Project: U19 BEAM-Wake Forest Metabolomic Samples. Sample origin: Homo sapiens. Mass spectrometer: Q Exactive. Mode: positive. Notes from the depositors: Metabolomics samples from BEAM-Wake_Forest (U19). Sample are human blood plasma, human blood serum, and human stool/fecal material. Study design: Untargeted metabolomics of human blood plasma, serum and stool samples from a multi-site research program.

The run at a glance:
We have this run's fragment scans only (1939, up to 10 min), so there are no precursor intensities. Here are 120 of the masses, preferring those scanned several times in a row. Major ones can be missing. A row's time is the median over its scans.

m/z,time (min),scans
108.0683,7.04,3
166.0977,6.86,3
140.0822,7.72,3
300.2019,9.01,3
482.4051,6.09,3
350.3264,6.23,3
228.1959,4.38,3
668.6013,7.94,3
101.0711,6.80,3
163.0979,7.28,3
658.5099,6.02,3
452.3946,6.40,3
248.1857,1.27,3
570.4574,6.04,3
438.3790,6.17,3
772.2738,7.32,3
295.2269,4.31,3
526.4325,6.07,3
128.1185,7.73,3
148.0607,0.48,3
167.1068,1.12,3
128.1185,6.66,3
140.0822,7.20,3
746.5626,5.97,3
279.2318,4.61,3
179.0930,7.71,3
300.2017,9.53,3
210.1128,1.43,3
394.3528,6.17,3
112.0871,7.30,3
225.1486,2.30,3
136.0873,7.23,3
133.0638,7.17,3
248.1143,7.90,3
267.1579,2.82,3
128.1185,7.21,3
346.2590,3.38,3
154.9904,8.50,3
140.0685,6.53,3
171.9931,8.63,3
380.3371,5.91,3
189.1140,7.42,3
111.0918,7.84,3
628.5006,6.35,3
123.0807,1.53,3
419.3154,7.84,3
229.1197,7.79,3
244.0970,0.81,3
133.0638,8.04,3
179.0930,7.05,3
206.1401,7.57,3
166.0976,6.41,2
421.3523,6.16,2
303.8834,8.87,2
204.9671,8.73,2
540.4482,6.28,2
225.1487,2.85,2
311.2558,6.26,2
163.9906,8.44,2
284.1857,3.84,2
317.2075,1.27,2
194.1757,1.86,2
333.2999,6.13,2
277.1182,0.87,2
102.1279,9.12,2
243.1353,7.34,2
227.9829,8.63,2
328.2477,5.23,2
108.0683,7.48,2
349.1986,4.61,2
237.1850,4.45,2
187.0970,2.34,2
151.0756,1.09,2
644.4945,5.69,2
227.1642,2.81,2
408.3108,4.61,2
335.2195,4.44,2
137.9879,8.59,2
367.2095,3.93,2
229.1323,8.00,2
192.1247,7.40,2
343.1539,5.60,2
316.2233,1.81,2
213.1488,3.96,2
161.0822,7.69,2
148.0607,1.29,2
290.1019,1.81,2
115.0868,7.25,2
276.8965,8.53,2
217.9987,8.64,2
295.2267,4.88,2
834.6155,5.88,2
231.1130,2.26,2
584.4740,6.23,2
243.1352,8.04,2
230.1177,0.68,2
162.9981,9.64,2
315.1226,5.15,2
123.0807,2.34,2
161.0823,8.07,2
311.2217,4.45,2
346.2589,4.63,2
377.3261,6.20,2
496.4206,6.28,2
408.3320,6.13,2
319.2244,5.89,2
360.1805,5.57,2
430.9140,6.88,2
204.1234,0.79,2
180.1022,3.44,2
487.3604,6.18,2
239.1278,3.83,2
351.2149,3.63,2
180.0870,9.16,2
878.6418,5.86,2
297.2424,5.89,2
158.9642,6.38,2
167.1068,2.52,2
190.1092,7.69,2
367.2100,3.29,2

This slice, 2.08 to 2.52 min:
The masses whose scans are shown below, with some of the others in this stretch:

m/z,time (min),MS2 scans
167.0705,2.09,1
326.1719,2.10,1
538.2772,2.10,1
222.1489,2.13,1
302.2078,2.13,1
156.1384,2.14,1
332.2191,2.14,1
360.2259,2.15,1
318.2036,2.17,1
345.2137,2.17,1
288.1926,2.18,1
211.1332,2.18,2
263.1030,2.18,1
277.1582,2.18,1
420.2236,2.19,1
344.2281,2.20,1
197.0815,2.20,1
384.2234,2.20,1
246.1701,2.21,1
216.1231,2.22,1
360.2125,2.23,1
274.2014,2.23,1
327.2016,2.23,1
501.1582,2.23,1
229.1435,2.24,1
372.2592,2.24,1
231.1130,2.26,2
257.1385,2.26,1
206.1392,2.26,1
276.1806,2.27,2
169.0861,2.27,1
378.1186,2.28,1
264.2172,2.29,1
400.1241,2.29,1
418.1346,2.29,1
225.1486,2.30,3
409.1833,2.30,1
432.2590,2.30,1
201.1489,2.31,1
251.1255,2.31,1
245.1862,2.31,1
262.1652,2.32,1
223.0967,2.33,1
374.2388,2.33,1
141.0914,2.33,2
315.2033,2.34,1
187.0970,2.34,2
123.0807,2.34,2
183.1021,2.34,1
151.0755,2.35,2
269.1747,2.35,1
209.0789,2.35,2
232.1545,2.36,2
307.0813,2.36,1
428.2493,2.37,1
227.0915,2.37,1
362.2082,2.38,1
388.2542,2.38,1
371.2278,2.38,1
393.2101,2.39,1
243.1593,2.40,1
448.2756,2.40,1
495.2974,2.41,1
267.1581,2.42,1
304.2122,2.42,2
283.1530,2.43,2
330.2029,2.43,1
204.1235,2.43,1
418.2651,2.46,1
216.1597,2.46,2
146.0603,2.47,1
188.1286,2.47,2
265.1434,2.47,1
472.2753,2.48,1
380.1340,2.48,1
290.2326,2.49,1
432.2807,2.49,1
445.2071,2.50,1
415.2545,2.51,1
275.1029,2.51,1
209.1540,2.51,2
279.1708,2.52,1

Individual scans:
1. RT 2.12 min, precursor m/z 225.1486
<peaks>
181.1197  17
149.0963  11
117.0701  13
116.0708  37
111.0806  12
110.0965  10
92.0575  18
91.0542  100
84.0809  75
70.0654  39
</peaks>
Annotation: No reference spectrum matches. Formula: undetermined. Small ions: 149.0963 C10H13O+, 111.0806 C7H11O+, 91.0542 C7H7+.

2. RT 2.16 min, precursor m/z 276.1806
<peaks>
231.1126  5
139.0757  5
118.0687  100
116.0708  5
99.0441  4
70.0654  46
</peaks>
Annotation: Likely formula C13H25NO5 ([M+H]+, ion C13H26NO5+). Some main peaks are unassigned, so the spectrum may be mixed.

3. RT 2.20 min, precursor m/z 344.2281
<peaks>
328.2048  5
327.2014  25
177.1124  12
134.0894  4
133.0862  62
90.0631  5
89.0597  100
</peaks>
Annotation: heptaethylene glycol, OCCOCCOCCOCCOCCOCCOCCO or a close isomer (C14H30O8, [M+NH4]+).
Possible structures for C14H30O8 [M+NH4]+ (probability):
  heptaethylene glycol, OCCOCCOCCOCCOCCOCCOCCO: 0.48
  other: 0.52
Annotated peaks:
  327.2014 = C14H31O8+
  177.1124 = C8H17O4+
  133.0862 = C6H13O3+
  89.0597 = C4H9O2+

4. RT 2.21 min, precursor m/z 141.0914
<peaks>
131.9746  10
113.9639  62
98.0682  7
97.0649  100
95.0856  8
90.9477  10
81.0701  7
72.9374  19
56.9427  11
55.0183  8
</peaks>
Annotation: Composition C8H13O2+; not identified further. Some main peaks are unassigned, so the spectrum may be mixed.

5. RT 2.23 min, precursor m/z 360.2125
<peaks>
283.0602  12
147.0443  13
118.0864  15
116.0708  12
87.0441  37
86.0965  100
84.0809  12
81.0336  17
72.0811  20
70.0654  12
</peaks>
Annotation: Likely formula C16H29N3O6 ([M+H]+, ion C16H30N3O6+). This scan alone may not settle the call.
Possible structures for C16H29N3O6 [M+H]+ (probability):
  Glu-Ile-Val, CCC(C)C(NC(=O)C(N)CCC(=O)O)C(=O)NC(C(=O)O)C(C)C: 0.25
  Glu-Leu-Val, CC(C)CC(NC(=O)C(N)CCC(=O)O)C(=O)NC(C(=O)O)C(C)C: 0.06
  other: 0.69
Annotated peaks:
  147.0443 = C9H7O2+
  118.0864 = C5H12NO2+
  116.0708 = C5H10NO2+
  87.0441 = C4H7O2+
  86.0965 = C5H12N+
  84.0809 = C5H10N+
  81.0336 = C5H5O+
  72.0811 = C4H10N+
  70.0654 = C4H8N+

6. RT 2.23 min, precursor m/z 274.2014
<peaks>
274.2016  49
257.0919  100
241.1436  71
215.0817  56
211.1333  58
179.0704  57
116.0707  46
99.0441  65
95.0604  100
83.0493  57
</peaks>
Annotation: Best ion formula, uncertain: C14H28NO4+. This scan alone may not settle the call.

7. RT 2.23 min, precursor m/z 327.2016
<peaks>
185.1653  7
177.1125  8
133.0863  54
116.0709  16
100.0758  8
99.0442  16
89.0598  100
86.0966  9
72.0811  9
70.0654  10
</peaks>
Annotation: Elutes with scan 3, and the two masses fit one molecule, C14H30O8, as [M+NH4]+ there and [M+H]+ here. Without that clue: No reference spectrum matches. Formula: undetermined. Small ions: 133.0863 C6H13O3+, 116.0709 C5H10NO2+, 100.0758 C5H10NO+, 99.0442 C5H7O2+, 89.0598 C4H9O2+, 86.0966 C5H12N+, 72.0811 C4H10N+, 70.0654 C4H8N+.

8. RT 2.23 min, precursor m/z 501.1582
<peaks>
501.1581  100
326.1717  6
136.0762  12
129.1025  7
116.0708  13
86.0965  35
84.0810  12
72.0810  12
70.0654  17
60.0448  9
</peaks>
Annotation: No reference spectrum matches. Formula: undetermined. Small ions: 136.0762 C8H10NO+, 129.1025 C6H13N2O+, 116.0708 C5H10NO2+, 86.0965 C5H12N+, 84.0810 C5H10N+, 72.0810 C4H10N+, 70.0654 C4H8N+, 60.0448 C2H6NO+.

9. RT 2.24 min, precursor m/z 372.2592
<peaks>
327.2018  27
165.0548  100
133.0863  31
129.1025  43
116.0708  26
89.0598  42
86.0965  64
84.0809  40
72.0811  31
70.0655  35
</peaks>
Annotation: Best ion formula, uncertain: C16H38NO8+. This scan alone may not settle the call.
Annotated peaks:
  327.2018 = C14H31O8+
  165.0548 = C9H9O3+
  133.0863 = C6H13O3+
  89.0598 = C4H9O2+

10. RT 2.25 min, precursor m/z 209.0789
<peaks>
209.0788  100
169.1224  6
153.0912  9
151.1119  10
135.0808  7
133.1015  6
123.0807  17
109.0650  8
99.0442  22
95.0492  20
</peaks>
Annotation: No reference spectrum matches. Formula: undetermined. Small ions: 153.0912 C9H13O2+, 123.0807 C8H11O+, 109.0650 C7H9O+, 99.0442 C5H7O2+, 95.0492 C6H7O+.

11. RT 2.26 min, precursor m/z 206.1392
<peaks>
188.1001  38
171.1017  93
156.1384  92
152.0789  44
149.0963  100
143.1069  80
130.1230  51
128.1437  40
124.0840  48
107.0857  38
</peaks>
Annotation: Best ion formula, uncertain: C9H20NO4+. Another ion of the same compound would help confirm this.

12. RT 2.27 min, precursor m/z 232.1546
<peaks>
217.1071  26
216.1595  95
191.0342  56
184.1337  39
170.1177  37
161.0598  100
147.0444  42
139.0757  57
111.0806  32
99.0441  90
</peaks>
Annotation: Composition C11H22NO4+; not identified further.
Annotated peaks:
  184.1337 = C10H18NO2+
  170.1177 = C9H16NO2+
  139.0757 = C8H11O2+
  111.0806 = C7H11O+
  99.0441 = C5H7O2+

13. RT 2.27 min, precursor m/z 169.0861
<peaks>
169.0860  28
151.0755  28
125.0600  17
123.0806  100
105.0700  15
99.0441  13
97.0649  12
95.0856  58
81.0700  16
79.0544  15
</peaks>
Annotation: Composition C9H13O3+; not identified further.
Annotated peaks:
  169.0860 = precursor
  151.0755 = C9H11O2+
  125.0600 = C7H9O2+
  123.0806 = C8H11O+
  105.0700 = C8H9+
  99.0441 = C5H7O2+
  97.0649 = C6H9O+
  95.0856 = C7H11+
  81.0700 = C6H9+
  79.0544 = C6H7+

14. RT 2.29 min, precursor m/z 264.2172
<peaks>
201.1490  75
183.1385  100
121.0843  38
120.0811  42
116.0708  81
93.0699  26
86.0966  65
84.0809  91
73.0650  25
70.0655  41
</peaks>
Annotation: Best ion formula, uncertain: C13H30NO4+.
Annotated peaks:
  201.1490 = C11H21O3+
  183.1385 = C11H19O2+
  93.0699 = C7H9+
  73.0650 = C4H9O+

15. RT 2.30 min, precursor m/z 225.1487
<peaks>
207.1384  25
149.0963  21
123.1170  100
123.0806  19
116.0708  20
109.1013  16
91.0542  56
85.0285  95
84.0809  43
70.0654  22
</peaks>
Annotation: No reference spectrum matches. Formula: undetermined. Precursor loses H2O to 207.1384. Small ions: 149.0963 C10H13O+, 123.1170 C9H15+, 123.0806 C8H11O+, 109.1013 C8H13+, 91.0542 C7H7+, 85.0285 C4H5O2+.

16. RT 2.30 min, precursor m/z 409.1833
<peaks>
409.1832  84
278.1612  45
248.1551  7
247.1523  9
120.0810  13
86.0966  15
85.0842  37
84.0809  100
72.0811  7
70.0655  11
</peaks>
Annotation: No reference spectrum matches. Formula: undetermined. Small ions: 120.0810 C8H10N+, 86.0966 C5H12N+, 84.0809 C5H10N+, 72.0811 C4H10N+, 70.0655 C4H8N+.

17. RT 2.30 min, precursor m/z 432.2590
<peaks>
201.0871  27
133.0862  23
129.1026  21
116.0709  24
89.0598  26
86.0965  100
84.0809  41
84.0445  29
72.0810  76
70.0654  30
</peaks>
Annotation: Composition C21H38NO8+; not identified further. This scan alone may not settle the call.
Annotated peaks:
  133.0862 = C6H13O3+
  89.0598 = C4H9O2+

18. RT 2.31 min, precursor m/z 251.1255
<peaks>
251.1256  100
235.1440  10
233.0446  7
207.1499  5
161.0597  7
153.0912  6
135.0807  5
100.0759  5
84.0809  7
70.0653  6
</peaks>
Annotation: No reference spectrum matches. Formula: undetermined. Small ions: 153.0912 C9H13O2+, 100.0759 C5H10NO+, 84.0809 C5H10N+, 70.0653 C4H8N+.

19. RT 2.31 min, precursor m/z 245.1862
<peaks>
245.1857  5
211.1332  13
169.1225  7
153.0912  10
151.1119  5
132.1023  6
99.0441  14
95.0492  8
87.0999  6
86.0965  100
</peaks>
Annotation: Likely formula C12H24N2O3 ([M+H]+, ion C12H25N2O3+).
Possible structures for C12H24N2O3 [M+H]+ (probability):
  H-Leu-Ile-OH, CCC(C)C(NC(=O)C(N)CC(C)C)C(=O)O: 0.06
  Leucylleucine, CC(C)CC(N)C(=O)NC(CC(C)C)C(=O)O: 0.05
  other: 0.89
Annotated peaks:
  245.1857 = precursor
  169.1225 = C10H17O2+
  153.0912 = C9H13O2+
  151.1119 = C10H15O+
  132.1023 = C6H14NO2+
  99.0441 = C5H7O2+
  95.0492 = C6H7O+
  86.0965 = C5H12N+

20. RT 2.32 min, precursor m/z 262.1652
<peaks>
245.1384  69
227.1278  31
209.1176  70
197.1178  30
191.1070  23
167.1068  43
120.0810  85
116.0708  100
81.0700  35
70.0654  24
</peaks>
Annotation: Composition C12H24NO5+; not identified further.
Annotated peaks:
  245.1384 = C12H21O5+
  227.1278 = C12H19O4+
  209.1176 = C12H17O3+
  197.1178 = C11H17O3+
  191.1070 = C12H15O2+
  167.1068 = C10H15O2+
  81.0700 = C6H9+

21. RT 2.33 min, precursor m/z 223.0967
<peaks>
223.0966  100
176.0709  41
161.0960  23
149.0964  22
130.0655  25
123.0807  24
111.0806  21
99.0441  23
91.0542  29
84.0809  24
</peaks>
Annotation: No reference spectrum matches. Formula: undetermined. Precursor loses C2H2O3 to 149.0964, C5H8O4 to 91.0542. Small ions: 161.0960 C11H13O+, 149.0964 C10H13O+, 130.0655 C9H8N+, 123.0807 C8H11O+, 111.0806 C7H11O+, 99.0441 C5H7O2+, 91.0542 C7H7+, 84.0809 C5H10N+.

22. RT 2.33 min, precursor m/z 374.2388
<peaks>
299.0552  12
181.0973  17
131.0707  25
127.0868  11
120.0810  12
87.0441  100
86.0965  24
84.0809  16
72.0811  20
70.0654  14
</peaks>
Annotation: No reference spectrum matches. Formula: undetermined. Small ions: 131.0707 C6H11O3+, 127.0868 C6H11N2O+, 120.0810 C8H10N+, 87.0441 C4H7O2+, 86.0965 C5H12N+, 84.0809 C5H10N+, 72.0811 C4H10N+, 70.0654 C4H8N+.

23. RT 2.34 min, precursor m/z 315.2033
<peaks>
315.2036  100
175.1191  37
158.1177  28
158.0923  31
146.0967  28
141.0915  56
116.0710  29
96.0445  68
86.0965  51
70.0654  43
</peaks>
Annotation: Best ion formula, uncertain: C14H27N4O4+. This scan alone may not settle the call.
Annotated peaks:
  315.2036 = precursor
  175.1191 = C6H15N4O2+
  158.1177 = C8H16NO2+
  158.0923 = C6H12N3O2+
  146.0967 = C10H12N+
  141.0915 = C8H13O2+
  116.0710 = C5H10NO2+
  96.0445 = C5H6NO+
  86.0965 = C5H12N+
  70.0654 = C4H8N+

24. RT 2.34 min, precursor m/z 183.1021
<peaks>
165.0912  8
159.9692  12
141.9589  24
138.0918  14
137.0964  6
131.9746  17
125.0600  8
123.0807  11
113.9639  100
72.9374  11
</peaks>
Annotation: Composition C10H15O3+; not identified further. Possibly formed in the source. Some main peaks are unassigned, so the spectrum may be mixed.

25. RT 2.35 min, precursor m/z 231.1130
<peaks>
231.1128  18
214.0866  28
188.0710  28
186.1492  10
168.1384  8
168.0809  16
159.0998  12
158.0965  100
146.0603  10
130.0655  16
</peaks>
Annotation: C13H14N2O2, [M+H]+: Tetrahydroharman-3-carboxylic acid or an isomer (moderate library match). CC1NC(C(=O)O)Cc2c1[nH]c1ccccc21.
Annotated peaks:
  231.1128 = precursor
  214.0866 = C13H12NO2+
  188.0710 = C11H10NO2+
  168.0809 = C12H10N+
  158.0965 = C11H12N+
  146.0603 = C9H8NO+
  130.0655 = C9H8N+

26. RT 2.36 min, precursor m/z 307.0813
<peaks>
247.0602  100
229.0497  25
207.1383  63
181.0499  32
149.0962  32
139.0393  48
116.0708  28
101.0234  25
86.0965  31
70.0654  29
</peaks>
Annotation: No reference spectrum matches. Formula: undetermined. Precursor loses C2H4O2 to 247.0602. Small ions: 149.0962 C10H13O+, 139.0393 C7H7O3+, 116.0708 C5H10NO2+, 101.0234 C4H5O3+, 86.0965 C5H12N+, 70.0654 C4H8N+.

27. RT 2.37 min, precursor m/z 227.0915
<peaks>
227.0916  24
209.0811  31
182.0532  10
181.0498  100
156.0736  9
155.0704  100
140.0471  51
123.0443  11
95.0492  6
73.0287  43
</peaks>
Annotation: Likely COc1cc(C(=O)CCO)cc(OC)c1O (C11H14O5, [M+H]+).
Possible structures for C11H14O5 [M+H]+ (probability):
  COc1cc(C(=O)CCO)cc(OC)c1O: 0.73
  other: 0.27
Annotated peaks:
  227.0916 = precursor
  209.0811 = C11H13O4+
  181.0498 = C9H9O4+
  155.0704 = C8H11O3+ from *c1cc(OC)c(O)c(OC)c1
  140.0471 = C7H8O3+•
  123.0443 = C7H7O2+
  95.0492 = C6H7O+
  73.0287 = C3H5O2+

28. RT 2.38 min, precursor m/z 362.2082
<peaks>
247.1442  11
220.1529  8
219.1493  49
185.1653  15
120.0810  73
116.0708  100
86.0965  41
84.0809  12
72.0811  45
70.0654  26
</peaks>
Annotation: [M+H]+ of C19H27N3O4; a weak lead is Val-Phe-Pro, CC(C)C(N)C(=O)NC(Cc1ccccc1)C(=O)N1CCCC1C(=O)O or something close to it.
Possible structures for C19H27N3O4 [M+H]+ (probability):
  Val-Phe-Pro, CC(C)C(N)C(=O)NC(Cc1ccccc1)C(=O)N1CCCC1C(=O)O: 0.43
  other: 0.57
Annotated peaks:
  247.1442 = C14H19N2O2+
  219.1493 = C13H19N2O+
  185.1653 = C10H21N2O+
  120.0810 = C8H10N+
  116.0708 = C5H10NO2+
  86.0965 = C5H12N+
  84.0809 = C5H10N+
  72.0811 = C4H10N+
  70.0654 = C4H8N+

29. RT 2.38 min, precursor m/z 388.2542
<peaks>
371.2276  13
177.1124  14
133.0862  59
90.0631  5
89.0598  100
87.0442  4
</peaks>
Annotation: Likely Octaethylene glycol, OCCOCCOCCOCCOCCOCCOCCOCCO (C16H34O9, [M+NH4]+). Class: Organooxygen compounds.
Possible structures for C16H34O9 [M+NH4]+ (probability):
  Octaethylene glycol, OCCOCCOCCOCCOCCOCCOCCOCCO: 0.75
  other: 0.25
Annotated peaks:
  371.2276 = C16H35O9+
  177.1124 = C8H17O4+ from *CCOCCOCCOCCO
  133.0862 = C6H13O3+ from *CCOCCOCCO
  89.0598 = C4H9O2+ from *CCOCCO
  87.0442 = C4H7O2+

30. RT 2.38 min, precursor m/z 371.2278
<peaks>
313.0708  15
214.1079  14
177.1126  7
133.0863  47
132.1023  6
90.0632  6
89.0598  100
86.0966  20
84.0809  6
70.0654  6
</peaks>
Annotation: Appears at about the same time as scan 29, and the two masses fit one molecule, C16H34O9, as [M+NH4]+ there and [M+H]+ here. Without that clue: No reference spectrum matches. Formula: undetermined. Small ions: 133.0863 C6H13O3+, 132.1023 C6H14NO2+, 89.0598 C4H9O2+, 86.0966 C5H12N+, 84.0809 C5H10N+, 70.0654 C4H8N+.

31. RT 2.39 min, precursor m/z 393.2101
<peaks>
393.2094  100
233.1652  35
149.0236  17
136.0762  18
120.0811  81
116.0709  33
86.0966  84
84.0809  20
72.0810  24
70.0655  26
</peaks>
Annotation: Comes out with scan 29, and together they fit one molecule, C16H34O9, as [M+NH4]+ there and [M+Na]+ here. Without that clue: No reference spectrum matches. Formula: undetermined. Small ions: 136.0762 C8H10NO+, 120.0811 C8H10N+, 116.0709 C5H10NO2+, 86.0966 C5H12N+, 84.0809 C5H10N+, 72.0810 C4H10N+, 70.0655 C4H8N+.

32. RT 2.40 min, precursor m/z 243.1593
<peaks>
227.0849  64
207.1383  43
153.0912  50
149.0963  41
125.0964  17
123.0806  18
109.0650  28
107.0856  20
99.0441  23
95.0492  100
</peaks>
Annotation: Likely formula C13H22O4 ([M+H]+, ion C13H23O4+).
Annotated peaks:
  207.1383 = C13H19O2+
  153.0912 = C9H13O2+
  149.0963 = C10H13O+
  125.0964 = C8H13O+
  123.0806 = C8H11O+
  109.0650 = C7H9O+
  107.0856 = C8H11+
  99.0441 = C5H7O2+
  95.0492 = C6H7O+

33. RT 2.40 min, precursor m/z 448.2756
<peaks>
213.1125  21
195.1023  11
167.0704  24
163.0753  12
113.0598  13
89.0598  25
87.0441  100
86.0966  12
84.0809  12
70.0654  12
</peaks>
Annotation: Best ion formula, uncertain: C18H42NO11+.
Annotated peaks:
  213.1125 = C11H17O4+
  195.1023 = C11H15O3+
  167.0704 = C9H11O3+
  163.0753 = C10H11O2+
  113.0598 = C6H9O2+
  89.0598 = C4H9O2+
  87.0441 = C4H7O2+

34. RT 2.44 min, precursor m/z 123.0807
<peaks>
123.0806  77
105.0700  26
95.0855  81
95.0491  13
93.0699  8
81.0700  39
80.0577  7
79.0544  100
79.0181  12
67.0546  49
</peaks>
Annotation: Composition C8H11O+; not identified further.
Annotated peaks:
  123.0806 = precursor
  105.0700 = C8H9+
  95.0855 = C7H11+
  95.0491 = C6H7O+
  93.0699 = C7H9+
  81.0700 = C6H9+
  79.0544 = C6H7+
  79.0181 = C5H3O+
  67.0546 = C5H7+

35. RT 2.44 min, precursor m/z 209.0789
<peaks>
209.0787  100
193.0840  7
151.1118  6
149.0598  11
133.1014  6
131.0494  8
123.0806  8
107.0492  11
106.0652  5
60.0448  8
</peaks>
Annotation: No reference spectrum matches. Formula: undetermined. Small ions: 123.0806 C8H11O+, 107.0492 C7H7O+, 106.0652 C7H8N+, 60.0448 C2H6NO+.

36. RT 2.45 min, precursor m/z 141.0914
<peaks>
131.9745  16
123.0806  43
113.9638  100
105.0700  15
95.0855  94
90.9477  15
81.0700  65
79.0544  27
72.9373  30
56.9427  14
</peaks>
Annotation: Composition C8H13O2+; not identified further.
Annotated peaks:
  123.0806 = C8H11O+
  105.0700 = C8H9+
  95.0855 = C7H11+
  81.0700 = C6H9+
  79.0544 = C6H7+

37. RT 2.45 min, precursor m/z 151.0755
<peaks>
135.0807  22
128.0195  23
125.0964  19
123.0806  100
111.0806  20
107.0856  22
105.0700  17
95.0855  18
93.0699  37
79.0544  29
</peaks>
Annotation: Composition C9H11O2+; not identified further.
Annotated peaks:
  123.0806 = C8H11O+
  107.0856 = C8H11+
  105.0700 = C8H9+
  95.0855 = C7H11+
  93.0699 = C7H9+
  79.0544 = C6H7+

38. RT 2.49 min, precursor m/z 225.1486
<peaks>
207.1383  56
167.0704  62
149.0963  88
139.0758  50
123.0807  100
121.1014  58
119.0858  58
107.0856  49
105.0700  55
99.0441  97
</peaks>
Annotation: Composition C13H21O3+; not identified further.
Annotated peaks:
  207.1383 = C13H19O2+
  167.0704 = C9H11O3+
  149.0963 = C10H13O+
  139.0758 = C8H11O2+
  123.0807 = C8H11O+
  121.1014 = C9H13+
  119.0858 = C9H11+
  107.0856 = C8H11+
  105.0700 = C8H9+
  99.0441 = C5H7O2+

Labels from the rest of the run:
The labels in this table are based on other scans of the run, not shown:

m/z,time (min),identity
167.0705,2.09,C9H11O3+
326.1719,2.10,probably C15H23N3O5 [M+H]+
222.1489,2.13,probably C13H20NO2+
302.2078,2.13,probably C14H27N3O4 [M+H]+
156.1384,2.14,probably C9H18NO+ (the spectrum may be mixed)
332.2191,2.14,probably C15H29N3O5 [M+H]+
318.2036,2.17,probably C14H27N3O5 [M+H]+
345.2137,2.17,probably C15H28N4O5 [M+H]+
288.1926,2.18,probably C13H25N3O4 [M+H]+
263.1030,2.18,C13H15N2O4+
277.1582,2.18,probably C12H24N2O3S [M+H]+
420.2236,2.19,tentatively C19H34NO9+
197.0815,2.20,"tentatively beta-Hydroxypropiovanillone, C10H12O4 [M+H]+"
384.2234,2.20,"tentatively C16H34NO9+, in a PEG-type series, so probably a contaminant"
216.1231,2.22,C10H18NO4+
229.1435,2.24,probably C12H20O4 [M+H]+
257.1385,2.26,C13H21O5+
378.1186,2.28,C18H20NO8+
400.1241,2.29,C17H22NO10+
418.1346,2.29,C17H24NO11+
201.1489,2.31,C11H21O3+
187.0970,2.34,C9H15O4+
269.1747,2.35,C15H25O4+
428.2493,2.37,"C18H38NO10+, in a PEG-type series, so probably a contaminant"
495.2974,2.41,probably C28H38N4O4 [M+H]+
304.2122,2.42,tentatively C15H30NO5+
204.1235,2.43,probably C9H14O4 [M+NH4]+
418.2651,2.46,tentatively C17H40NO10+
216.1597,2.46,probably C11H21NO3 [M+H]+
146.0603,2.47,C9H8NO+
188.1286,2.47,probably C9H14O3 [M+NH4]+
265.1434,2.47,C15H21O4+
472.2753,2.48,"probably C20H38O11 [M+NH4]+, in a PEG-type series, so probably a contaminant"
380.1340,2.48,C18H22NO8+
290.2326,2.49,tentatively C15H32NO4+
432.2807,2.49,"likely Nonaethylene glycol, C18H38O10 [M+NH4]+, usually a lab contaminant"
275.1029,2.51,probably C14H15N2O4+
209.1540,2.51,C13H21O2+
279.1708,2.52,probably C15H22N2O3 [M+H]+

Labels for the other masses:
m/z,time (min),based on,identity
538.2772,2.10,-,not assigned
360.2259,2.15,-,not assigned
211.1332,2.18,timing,probably [M+H-H2O]+ of the molecule that gives 229.1435 (C12H20O4)
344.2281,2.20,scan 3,"heptaethylene glycol or an isomer, C14H30O8 [M+NH4]+, usually a lab contaminant"
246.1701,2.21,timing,probably [M+NH4]+ of the molecule that gives 229.1435 (C12H20O4)
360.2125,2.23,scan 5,probably C16H29N3O6 [M+H]+
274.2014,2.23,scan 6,tentatively C14H28NO4+
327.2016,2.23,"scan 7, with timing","probably [M+H]+ of the molecule that gives 344.2281 (heptaethylene glycol or an isomer), usually a lab contaminant"
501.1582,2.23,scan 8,not assigned
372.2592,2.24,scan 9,tentatively C16H38NO8+
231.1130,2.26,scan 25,"tentatively Tetrahydroharman-3-carboxylic acid or an isomer, C13H14N2O2 [M+H]+"
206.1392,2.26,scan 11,tentatively C9H20NO4+
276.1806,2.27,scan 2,probably C13H25NO5 [M+H]+ (the spectrum may be mixed)
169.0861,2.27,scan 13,C9H13O3+
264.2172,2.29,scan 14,tentatively C13H30NO4+
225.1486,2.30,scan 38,C13H21O3+
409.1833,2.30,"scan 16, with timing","probably [M+K]+ of the molecule that gives 388.2542 (likely Octaethylene glycol), usually a lab contaminant"
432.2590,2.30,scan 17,probably C21H38NO8+
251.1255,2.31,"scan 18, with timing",probably [M+Na]+ of the molecule that gives 229.1435 (C12H20O4)
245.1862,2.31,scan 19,probably C12H24N2O3 [M+H]+
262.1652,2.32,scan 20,C12H24NO5+
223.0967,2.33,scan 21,not assigned
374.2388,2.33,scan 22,not assigned
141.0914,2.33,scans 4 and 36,probably C8H13O2+ (the spectrum may be mixed)
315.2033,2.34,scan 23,tentatively C14H27N4O4+
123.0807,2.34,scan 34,C8H11O+
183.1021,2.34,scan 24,probably C10H15O3+ (the spectrum may be mixed)
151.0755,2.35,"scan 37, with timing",probably [M+H-2H2O]+ of the molecule that gives 204.1235 (C9H14O4)
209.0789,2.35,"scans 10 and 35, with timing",probably [M+Na]+ of the molecule that gives 204.1235 (C9H14O4)
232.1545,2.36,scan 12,C11H22NO4+
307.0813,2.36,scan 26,not assigned
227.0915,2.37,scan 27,"likely COc1cc(C(=O)CCO)cc(OC)c1O, C11H14O5 [M+H]+"
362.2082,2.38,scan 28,"tentatively Val-Phe-Pro or an isomer, C19H27N3O4 [M+H]+"
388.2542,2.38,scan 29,"likely Octaethylene glycol, C16H34O9 [M+NH4]+, usually a lab contaminant"
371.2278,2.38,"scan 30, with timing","probably [M+H]+ of the molecule that gives 388.2542 (likely Octaethylene glycol), usually a lab contaminant"
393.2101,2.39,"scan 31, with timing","probably [M+Na]+ of the molecule that gives 388.2542 (likely Octaethylene glycol), usually a lab contaminant"
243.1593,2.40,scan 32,probably C13H22O4 [M+H]+
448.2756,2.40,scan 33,tentatively C18H42NO11+
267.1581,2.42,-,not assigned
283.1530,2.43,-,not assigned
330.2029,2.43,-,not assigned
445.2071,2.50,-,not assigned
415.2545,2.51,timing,"probably [M+H]+ of the molecule that gives 432.2807 (likely Nonaethylene glycol), usually a lab contaminant"

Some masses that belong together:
- At 2.20 min, 2 masses probably come from one molecule, heptaethylene glycol or an isomer (C14H30O8), usually a lab contaminant: 344.2281 [M+NH4]+ and 327.2016 [M+H]+.
- At 2.24 min, 4 masses probably come from one molecule, C12H20O4: 229.1435 [M+H]+, 251.1255 [M+Na]+, 246.1701 [M+NH4]+ and 211.1332 [M+H-H2O]+.
- At 2.38 min, 4 masses probably come from one molecule, likely Octaethylene glycol (C16H34O9), usually a lab contaminant: 388.2542 [M+NH4]+, 371.2278 [M+H]+, 393.2101 [M+Na]+ and 409.1833 [M+K]+.
- At 2.43 min, 3 masses probably come from one molecule, C9H14O4: 204.1235 [M+NH4]+, 209.0789 [M+Na]+ and 151.0755 [M+H-2H2O]+.
- At 2.49 min, 2 masses probably come from one molecule, likely Nonaethylene glycol (C18H38O10), usually a lab contaminant: 432.2807 [M+NH4]+ and 415.2545 [M+H]+.